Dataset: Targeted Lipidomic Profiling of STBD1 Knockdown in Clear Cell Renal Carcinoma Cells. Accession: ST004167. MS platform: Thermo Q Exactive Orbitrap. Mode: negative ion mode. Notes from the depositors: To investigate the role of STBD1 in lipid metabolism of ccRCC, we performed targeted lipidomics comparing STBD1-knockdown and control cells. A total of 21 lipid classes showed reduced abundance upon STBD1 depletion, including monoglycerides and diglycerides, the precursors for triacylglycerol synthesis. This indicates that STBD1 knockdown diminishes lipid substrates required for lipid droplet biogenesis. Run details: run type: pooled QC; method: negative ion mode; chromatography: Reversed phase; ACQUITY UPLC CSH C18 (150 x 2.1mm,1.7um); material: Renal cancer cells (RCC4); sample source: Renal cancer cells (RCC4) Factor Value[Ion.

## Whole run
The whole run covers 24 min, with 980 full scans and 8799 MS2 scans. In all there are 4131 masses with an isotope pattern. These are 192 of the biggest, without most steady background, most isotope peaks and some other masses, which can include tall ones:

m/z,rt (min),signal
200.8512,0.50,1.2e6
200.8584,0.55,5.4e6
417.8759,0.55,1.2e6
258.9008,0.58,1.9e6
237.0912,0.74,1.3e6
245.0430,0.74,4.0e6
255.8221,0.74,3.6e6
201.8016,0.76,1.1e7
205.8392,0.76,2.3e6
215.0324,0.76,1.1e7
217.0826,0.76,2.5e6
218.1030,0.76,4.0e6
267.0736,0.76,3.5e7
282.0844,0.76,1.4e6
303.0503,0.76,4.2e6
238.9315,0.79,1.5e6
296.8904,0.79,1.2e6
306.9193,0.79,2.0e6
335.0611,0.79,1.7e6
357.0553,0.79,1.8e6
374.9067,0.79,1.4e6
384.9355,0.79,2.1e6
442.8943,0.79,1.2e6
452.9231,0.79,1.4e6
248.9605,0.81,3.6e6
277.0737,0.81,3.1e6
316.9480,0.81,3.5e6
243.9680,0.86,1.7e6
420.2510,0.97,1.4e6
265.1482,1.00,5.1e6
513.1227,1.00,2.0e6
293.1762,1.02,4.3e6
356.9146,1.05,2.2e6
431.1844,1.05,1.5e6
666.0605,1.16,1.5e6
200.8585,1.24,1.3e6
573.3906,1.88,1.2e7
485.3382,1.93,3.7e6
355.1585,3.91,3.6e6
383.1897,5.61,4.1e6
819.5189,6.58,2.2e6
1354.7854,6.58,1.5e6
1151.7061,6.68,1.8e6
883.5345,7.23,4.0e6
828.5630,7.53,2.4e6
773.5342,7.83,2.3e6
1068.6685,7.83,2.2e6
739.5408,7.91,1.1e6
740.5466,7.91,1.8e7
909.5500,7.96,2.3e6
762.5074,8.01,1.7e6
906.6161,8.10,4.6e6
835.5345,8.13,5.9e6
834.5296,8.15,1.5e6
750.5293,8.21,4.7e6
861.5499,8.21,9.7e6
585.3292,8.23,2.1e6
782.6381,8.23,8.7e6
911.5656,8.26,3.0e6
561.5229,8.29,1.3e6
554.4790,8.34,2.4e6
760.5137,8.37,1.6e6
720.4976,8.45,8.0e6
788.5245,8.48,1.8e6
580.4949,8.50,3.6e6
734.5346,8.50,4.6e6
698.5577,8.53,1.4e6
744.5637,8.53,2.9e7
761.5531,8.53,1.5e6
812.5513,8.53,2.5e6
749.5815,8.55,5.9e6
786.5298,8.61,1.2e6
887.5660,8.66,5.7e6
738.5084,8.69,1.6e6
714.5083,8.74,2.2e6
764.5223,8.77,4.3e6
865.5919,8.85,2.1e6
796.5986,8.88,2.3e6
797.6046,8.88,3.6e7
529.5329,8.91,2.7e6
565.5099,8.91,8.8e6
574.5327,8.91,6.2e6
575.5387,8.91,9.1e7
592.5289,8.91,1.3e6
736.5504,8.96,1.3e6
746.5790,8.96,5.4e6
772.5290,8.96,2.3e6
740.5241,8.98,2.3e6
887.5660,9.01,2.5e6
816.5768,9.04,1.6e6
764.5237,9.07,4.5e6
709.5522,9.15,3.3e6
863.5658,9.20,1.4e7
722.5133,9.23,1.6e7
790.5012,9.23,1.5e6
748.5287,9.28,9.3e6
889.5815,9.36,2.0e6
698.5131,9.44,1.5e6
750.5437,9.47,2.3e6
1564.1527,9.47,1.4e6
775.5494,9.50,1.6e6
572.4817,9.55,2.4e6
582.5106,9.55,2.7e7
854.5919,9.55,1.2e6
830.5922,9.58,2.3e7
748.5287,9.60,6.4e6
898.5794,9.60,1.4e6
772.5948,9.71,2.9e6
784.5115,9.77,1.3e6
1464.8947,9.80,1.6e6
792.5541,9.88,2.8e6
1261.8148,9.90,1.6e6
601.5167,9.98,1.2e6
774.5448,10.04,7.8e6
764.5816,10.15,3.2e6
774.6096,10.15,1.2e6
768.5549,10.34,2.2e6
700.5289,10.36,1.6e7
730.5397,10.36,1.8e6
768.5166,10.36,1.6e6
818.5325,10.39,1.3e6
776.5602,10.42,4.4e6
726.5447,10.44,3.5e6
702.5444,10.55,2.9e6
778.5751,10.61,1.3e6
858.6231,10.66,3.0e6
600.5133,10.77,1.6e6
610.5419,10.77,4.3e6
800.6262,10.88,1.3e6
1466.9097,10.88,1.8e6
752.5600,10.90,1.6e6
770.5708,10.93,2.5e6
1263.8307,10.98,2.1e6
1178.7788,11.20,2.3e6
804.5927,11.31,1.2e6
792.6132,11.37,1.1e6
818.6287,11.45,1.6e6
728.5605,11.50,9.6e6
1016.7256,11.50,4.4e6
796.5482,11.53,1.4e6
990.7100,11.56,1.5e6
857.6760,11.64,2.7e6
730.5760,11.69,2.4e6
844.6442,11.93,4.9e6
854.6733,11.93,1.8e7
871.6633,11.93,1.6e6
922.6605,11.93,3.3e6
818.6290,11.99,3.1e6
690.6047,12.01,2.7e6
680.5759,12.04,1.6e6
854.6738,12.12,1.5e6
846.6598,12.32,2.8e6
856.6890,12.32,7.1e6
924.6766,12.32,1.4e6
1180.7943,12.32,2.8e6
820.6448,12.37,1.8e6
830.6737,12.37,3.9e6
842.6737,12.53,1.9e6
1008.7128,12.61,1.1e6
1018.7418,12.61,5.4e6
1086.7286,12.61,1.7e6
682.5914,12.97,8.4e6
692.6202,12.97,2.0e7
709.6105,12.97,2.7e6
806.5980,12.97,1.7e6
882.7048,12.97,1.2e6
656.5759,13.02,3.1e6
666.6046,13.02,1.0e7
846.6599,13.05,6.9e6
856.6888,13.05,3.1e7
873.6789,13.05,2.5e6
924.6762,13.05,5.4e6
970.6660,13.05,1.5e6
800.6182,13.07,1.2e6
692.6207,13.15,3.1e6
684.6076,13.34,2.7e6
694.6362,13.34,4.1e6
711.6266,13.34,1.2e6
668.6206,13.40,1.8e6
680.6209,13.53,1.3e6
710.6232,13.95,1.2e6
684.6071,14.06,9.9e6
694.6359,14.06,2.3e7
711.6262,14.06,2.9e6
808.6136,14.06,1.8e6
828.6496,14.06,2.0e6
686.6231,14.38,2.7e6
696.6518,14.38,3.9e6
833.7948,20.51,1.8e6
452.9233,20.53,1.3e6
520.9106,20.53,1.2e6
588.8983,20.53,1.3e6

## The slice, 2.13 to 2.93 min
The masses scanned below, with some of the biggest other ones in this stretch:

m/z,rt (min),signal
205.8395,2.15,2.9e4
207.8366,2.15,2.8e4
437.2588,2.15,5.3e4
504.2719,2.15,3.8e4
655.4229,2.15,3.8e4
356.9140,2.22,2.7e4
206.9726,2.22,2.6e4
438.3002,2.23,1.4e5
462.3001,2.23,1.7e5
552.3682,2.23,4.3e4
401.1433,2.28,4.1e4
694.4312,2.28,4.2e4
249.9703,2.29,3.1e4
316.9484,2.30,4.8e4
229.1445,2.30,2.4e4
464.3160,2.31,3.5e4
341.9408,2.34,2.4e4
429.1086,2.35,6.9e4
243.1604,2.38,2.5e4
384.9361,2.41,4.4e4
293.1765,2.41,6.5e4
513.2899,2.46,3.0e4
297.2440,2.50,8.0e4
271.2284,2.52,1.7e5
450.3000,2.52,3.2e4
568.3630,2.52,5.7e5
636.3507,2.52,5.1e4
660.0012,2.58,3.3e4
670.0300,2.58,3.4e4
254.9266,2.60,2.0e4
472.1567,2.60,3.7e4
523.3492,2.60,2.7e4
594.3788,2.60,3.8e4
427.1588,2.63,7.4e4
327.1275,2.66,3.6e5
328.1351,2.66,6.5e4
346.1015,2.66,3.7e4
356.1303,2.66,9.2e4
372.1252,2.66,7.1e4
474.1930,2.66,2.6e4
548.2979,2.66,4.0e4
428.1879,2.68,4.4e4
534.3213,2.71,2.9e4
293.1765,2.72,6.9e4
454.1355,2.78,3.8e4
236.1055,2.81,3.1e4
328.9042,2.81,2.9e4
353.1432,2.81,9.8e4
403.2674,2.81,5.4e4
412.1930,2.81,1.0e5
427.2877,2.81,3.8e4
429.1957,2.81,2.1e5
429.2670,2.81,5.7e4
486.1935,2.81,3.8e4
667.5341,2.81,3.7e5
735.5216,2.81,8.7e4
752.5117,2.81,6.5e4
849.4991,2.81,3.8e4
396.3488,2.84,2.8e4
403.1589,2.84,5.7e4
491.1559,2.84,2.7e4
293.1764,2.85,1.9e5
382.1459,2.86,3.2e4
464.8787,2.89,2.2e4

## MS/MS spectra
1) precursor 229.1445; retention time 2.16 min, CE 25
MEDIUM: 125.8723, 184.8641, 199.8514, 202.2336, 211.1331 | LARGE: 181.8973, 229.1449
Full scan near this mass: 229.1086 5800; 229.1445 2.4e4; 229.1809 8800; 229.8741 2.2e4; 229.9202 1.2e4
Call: Best ion formula, uncertain: C12H21O4-.

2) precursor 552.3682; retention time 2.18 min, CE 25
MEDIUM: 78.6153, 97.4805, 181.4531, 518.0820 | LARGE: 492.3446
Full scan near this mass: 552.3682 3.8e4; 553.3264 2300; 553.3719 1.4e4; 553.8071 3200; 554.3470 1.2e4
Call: Best ion formula, uncertain: C27H55NO8P-. This scan alone may not settle the call.
Fragment ions:
  m/z 492.3446 C25H51NO6P-

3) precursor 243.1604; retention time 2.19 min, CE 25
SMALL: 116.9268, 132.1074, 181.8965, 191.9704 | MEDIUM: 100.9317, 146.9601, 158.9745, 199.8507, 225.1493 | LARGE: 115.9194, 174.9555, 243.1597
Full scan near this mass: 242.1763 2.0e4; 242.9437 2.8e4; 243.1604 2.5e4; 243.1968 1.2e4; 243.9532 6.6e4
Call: Best ion formula, uncertain: C13H23O4-. Some main peaks are unassigned, so the spectrum may be mixed. The spectrum may be mixed.

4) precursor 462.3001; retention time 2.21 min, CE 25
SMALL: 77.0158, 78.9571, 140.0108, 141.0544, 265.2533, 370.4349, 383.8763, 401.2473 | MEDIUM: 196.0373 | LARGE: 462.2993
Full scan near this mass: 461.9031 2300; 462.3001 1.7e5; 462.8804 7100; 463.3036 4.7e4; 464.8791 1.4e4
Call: The ion is C23H45NO6P-. Class: Glycerophospholipids.
Fragment ions:
  m/z 140.0108 C2H7NO4P-
  m/z 196.0373 C5H11NO5P-
  m/z 265.2533 C18H33O-
  m/z 462.2993 C23H45NO6P- precursor

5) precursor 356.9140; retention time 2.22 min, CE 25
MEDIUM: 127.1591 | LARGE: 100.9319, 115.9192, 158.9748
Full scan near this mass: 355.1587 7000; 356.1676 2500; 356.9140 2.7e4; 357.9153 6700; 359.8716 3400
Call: Likely inorganic or metal-containing ion.

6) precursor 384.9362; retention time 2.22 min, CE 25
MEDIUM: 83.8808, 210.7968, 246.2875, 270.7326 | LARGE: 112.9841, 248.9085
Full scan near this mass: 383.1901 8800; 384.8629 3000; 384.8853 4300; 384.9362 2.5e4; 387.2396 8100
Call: Likely inorganic or metal-containing ion.

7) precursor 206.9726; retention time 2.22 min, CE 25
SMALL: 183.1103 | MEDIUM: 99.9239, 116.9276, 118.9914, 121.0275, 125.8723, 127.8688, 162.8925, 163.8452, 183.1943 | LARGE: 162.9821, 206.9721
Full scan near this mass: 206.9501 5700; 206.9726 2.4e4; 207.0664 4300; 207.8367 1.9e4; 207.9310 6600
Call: Likely inorganic or metal-containing ion.

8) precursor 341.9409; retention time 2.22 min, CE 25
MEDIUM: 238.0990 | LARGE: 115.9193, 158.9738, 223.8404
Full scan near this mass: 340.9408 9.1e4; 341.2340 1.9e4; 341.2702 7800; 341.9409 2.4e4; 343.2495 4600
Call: Likely inorganic or metal-containing ion. This scan alone may not settle the call.

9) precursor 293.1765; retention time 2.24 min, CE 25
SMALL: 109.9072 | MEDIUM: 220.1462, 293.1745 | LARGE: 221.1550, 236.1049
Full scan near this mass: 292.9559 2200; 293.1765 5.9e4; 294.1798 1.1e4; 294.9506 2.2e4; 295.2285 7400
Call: C17H25O4-; most likely C17H26O4 as [M-H]-. No structure assigned.
Fragment ions:
  m/z 220.1462 C14H20O2-•
  m/z 221.1550 C14H21O2-
  m/z 236.1049 C13H16O4-•
  m/z 293.1745 C17H25O4- precursor
Ranked candidates for C17H26O4 [M-H]-:
  CC(C)(C)C1=CC(O)(CCC(=O)O)C=C(C(C)(C)C)C1=O, p=37%
  CCOC(=O)C1=CC(O)(C(C)(C)C)C(=O)C(C(C)(C)C)=C1, p=4%
  (3,5-ditert-butyl-4-hydroxyphenyl) 3-hydroxypropanoate, CC(C)(C)c1cc(OC(=O)CCO)cc(C(C)(C)C)c1O, p=4%
  other, p=55%

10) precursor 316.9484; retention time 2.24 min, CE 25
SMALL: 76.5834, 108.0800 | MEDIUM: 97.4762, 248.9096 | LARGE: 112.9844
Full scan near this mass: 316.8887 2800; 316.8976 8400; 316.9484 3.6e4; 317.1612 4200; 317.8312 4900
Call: Likely inorganic or metal-containing ion. This scan alone may not settle the call.

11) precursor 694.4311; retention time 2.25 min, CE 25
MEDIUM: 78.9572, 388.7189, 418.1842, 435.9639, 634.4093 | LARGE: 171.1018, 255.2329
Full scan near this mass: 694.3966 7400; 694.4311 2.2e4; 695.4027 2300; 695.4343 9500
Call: A weak lead: PC 25:1;O, C33H64NO9P, [M+HCOO]-.
Fragment ions:
  m/z 171.1018 C9H15O3-
  m/z 255.2329 C16H31O2-
  m/z 418.1842 C15H33NO10P-
  m/z 634.4093 C32H61NO9P-

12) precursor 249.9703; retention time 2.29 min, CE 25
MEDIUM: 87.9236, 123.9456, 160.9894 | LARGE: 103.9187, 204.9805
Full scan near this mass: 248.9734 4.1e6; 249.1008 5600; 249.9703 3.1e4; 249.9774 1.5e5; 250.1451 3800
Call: Likely inorganic or metal-containing ion. The spectrum may be mixed.

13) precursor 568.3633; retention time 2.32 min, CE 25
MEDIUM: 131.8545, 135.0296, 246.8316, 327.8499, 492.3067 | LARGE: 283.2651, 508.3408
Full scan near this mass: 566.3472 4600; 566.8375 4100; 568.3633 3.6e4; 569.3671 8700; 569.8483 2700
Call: [M+HCOO]- of LPC 18:0, C26H54NO7P (rule-based lipid annotation). The spectrum gives chain length, not branching or attachment site.
Fragment ions:
  m/z 135.0296 C4H7O5-
  m/z 283.2651 C18H35O2-
  m/z 508.3408 C25H51NO7P-

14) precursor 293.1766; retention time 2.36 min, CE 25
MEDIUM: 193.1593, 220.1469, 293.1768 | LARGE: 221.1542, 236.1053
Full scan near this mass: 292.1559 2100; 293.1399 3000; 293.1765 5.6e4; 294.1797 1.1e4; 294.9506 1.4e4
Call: C17H25O4-; most likely C17H26O4 as [M-H]-. No structure assigned.
Fragment ions:
  m/z 193.1593 C13H21O-
  m/z 220.1469 C14H20O2-•
  m/z 221.1542 C14H21O2-
  m/z 236.1053 C13H16O4-•
  m/z 293.1768 C17H25O4- precursor
Ranked candidates for C17H26O4 [M-H]-:
  CC(C)(C)C1=CC(O)(CCC(=O)O)C=C(C(C)(C)C)C1=O, p=37%
  CCOC(=O)C1=CC(O)(C(C)(C)C)C(=O)C(C(C)(C)C)=C1, p=4%
  (3,5-ditert-butyl-4-hydroxyphenyl) 3-hydroxypropanoate, CC(C)(C)c1cc(OC(=O)CCO)cc(C(C)(C)C)c1O, p=4%
  other, p=55%

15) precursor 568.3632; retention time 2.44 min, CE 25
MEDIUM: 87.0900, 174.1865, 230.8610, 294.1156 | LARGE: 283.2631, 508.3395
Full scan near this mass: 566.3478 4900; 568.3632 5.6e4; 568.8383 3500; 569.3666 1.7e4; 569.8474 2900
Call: LPC 18:0, C26H54NO7P, [M+HCOO]-; lysophosphatidylcholine by its class-specific fragments. The spectrum gives chain length, not branching or attachment site.
Fragment ions:
  m/z 174.1865 C10H24NO-
  m/z 508.3395 C25H51NO7P-

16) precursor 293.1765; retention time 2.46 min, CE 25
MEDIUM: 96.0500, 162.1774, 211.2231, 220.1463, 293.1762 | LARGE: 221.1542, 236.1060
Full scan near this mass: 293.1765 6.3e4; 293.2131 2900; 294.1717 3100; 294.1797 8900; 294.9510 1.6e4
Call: C17H25O4-; most likely C17H26O4 as [M-H]-. No structure assigned.
Fragment ions:
  m/z 220.1463 C14H20O2-•
  m/z 221.1542 C14H21O2-
  m/z 236.1060 C13H16O4-•
  m/z 293.1762 C17H25O4- precursor
Ranked candidates for C17H26O4 [M-H]-:
  CC(C)(C)C1=CC(O)(CCC(=O)O)C=C(C(C)(C)C)C1=O, p=36%
  CCOC(=O)C1=CC(O)(C(C)(C)C)C(=O)C(C(C)(C)C)=C1, p=4%
  (3,5-ditert-butyl-4-hydroxyphenyl) 3-hydroxypropanoate, CC(C)(C)c1cc(OC(=O)CCO)cc(C(C)(C)C)c1O, p=4%
  other, p=56%

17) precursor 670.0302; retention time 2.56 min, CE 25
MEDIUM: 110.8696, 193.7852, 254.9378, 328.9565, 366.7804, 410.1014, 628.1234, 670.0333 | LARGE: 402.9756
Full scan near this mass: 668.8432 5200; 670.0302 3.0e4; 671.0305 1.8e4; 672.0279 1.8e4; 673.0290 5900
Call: Likely inorganic or metal-containing ion.

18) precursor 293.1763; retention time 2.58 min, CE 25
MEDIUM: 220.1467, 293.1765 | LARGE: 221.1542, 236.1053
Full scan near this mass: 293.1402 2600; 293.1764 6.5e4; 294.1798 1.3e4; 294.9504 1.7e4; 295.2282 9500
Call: C17H25O4-; most likely C17H26O4 as [M-H]-. No structure assigned.
Fragment ions:
  m/z 220.1467 C14H20O2-•
  m/z 221.1542 C14H21O2-
  m/z 236.1053 C13H16O4-•
  m/z 293.1765 C17H25O4- precursor
Ranked candidates for C17H26O4 [M-H]-:
  CC(C)(C)C1=CC(O)(CCC(=O)O)C=C(C(C)(C)C)C1=O, p=37%
  CCOC(=O)C1=CC(O)(C(C)(C)C)C(=O)C(C(C)(C)C)=C1, p=4%
  (3,5-ditert-butyl-4-hydroxyphenyl) 3-hydroxypropanoate, CC(C)(C)c1cc(OC(=O)CCO)cc(C(C)(C)C)c1O, p=4%
  other, p=55%

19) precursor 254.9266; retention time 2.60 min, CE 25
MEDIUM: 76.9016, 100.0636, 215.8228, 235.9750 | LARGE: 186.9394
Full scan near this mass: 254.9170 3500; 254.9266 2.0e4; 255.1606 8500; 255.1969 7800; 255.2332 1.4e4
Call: Likely inorganic or metal-containing ion. The spectrum may be mixed.

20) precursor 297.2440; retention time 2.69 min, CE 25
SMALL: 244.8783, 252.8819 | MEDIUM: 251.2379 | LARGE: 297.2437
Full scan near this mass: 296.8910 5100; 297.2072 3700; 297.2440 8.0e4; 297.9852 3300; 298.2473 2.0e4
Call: The ion is C18H33O3-.
Fragment ions:
  m/z 251.2379 C17H31O-
  m/z 297.2437 C18H33O3- precursor

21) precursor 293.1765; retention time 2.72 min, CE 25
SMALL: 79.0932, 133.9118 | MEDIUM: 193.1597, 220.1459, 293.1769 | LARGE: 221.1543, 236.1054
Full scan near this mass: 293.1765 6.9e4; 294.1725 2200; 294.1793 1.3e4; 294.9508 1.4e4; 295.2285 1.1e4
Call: C17H25O4-; most likely C17H26O4 as [M-H]-. No structure assigned.
Fragment ions:
  m/z 193.1597 C13H21O-
  m/z 220.1459 C14H20O2-•
  m/z 221.1543 C14H21O2-
  m/z 236.1054 C13H16O4-•
  m/z 293.1769 C17H25O4- precursor
Ranked candidates for C17H26O4 [M-H]-:
  CC(C)(C)C1=CC(O)(CCC(=O)O)C=C(C(C)(C)C)C1=O, p=36%
  CCOC(=O)C1=CC(O)(C(C)(C)C)C(=O)C(C(C)(C)C)=C1, p=4%
  (3,5-ditert-butyl-4-hydroxyphenyl) 3-hydroxypropanoate, CC(C)(C)c1cc(OC(=O)CCO)cc(C(C)(C)C)c1O, p=4%
  other, p=56%

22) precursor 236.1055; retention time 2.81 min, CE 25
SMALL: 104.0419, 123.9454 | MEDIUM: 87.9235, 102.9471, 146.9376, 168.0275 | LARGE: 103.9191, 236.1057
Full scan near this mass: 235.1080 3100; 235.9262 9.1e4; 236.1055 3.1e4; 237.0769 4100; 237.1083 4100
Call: Likely inorganic or metal-containing ion. This scan alone may not settle the call. The spectrum may be mixed.

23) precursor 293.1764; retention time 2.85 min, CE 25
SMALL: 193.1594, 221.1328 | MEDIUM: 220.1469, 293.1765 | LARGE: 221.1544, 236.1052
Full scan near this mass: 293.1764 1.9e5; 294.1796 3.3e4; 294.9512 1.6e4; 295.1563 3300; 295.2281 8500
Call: C17H25O4-; most likely C17H26O4 as [M-H]-. No structure assigned.
Fragment ions:
  m/z 193.1594 C13H21O-
  m/z 220.1469 C14H20O2-•
  m/z 221.1328 C17H17-
  m/z 221.1544 C14H21O2-
  m/z 236.1052 C13H16O4-•
  m/z 293.1765 C17H25O4- precursor
Ranked candidates for C17H26O4 [M-H]-:
  CC(C)(C)C1=CC(O)(CCC(=O)O)C=C(C(C)(C)C)C1=O, p=37%
  CCOC(=O)C1=CC(O)(C(C)(C)C)C(=O)C(C(C)(C)C)=C1, p=4%
  (3,5-ditert-butyl-4-hydroxyphenyl) 3-hydroxypropanoate, CC(C)(C)c1cc(OC(=O)CCO)cc(C(C)(C)C)c1O, p=4%
  other, p=55%

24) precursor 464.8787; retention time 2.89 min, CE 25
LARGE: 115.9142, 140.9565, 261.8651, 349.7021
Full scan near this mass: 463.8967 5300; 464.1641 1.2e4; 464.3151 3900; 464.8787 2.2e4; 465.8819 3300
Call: Likely inorganic or metal-containing ion.

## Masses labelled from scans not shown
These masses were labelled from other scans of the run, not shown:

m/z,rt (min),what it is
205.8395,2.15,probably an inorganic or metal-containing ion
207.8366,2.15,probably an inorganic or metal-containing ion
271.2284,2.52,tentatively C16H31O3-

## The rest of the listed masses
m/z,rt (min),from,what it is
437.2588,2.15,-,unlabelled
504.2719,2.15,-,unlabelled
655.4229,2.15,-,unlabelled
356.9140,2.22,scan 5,probably an inorganic or metal-containing ion
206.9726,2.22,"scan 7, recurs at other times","probably an inorganic or metal-containing ion (perhaps background, or a peak's tail)"
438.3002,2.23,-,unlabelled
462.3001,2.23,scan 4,C23H45NO6P-
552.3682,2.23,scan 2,tentatively C27H55NO8P-
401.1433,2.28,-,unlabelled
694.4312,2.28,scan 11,"tentatively PC 25:1;O, C33H64NO9P [M+HCOO]-"
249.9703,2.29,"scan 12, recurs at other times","probably an inorganic or metal-containing ion (perhaps background, or a peak's tail)"
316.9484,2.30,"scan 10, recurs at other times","probably an inorganic or metal-containing ion (perhaps background, or a peak's tail)"
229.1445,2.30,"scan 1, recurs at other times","tentatively C12H21O4- (perhaps background, or a peak's tail)"
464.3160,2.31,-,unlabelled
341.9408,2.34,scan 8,probably an inorganic or metal-containing ion
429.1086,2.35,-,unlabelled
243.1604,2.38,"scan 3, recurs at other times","tentatively C13H23O4- (the spectrum may be mixed) (perhaps background, or a peak's tail)"
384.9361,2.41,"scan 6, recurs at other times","probably an inorganic or metal-containing ion (perhaps background, or a peak's tail)"
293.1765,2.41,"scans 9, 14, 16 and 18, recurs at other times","probably C17H26O4 [M-H]- (perhaps background, or a peak's tail)"
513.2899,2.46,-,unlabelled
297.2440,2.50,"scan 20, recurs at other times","C18H33O3- (perhaps background, or a peak's tail)"
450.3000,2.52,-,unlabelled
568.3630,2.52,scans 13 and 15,"LPC 18:0, C26H54NO7P [M+HCOO]-"
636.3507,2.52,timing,probably [M+HCOO+HCOONa]- of the molecule that gives 568.3630 (LPC 18:0)
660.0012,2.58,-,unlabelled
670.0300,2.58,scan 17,probably an inorganic or metal-containing ion
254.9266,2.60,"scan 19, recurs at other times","probably an inorganic or metal-containing ion (perhaps background, or a peak's tail)"
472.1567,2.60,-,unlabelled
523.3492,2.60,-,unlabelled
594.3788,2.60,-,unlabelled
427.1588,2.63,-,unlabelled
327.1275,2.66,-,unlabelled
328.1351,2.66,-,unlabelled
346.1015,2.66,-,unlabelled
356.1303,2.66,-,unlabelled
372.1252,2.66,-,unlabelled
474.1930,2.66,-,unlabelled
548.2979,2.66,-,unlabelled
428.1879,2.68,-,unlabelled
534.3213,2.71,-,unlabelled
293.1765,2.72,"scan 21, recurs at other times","probably C17H26O4 [M-H]- (perhaps background, or a peak's tail)"
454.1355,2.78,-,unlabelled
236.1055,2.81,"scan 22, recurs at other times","probably an inorganic or metal-containing ion (perhaps background, or a peak's tail)"
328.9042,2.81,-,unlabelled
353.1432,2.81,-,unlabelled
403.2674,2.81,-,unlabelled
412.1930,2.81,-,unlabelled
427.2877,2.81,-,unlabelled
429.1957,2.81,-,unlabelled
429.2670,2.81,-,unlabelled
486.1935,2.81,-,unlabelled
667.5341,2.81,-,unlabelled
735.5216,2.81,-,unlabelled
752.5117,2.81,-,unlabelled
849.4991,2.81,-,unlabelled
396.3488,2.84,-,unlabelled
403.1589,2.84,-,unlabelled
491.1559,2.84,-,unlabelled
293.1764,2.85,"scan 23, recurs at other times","probably C17H26O4 [M-H]- (perhaps background, or a peak's tail)"
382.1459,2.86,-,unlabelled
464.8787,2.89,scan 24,probably an inorganic or metal-containing ion

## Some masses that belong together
- At 2.52 min, 2 masses probably come from one molecule, LPC 18:0 (C26H54NO7P): 568.3630 [M+HCOO]- and 636.3507 [M+HCOO+HCOONa]-.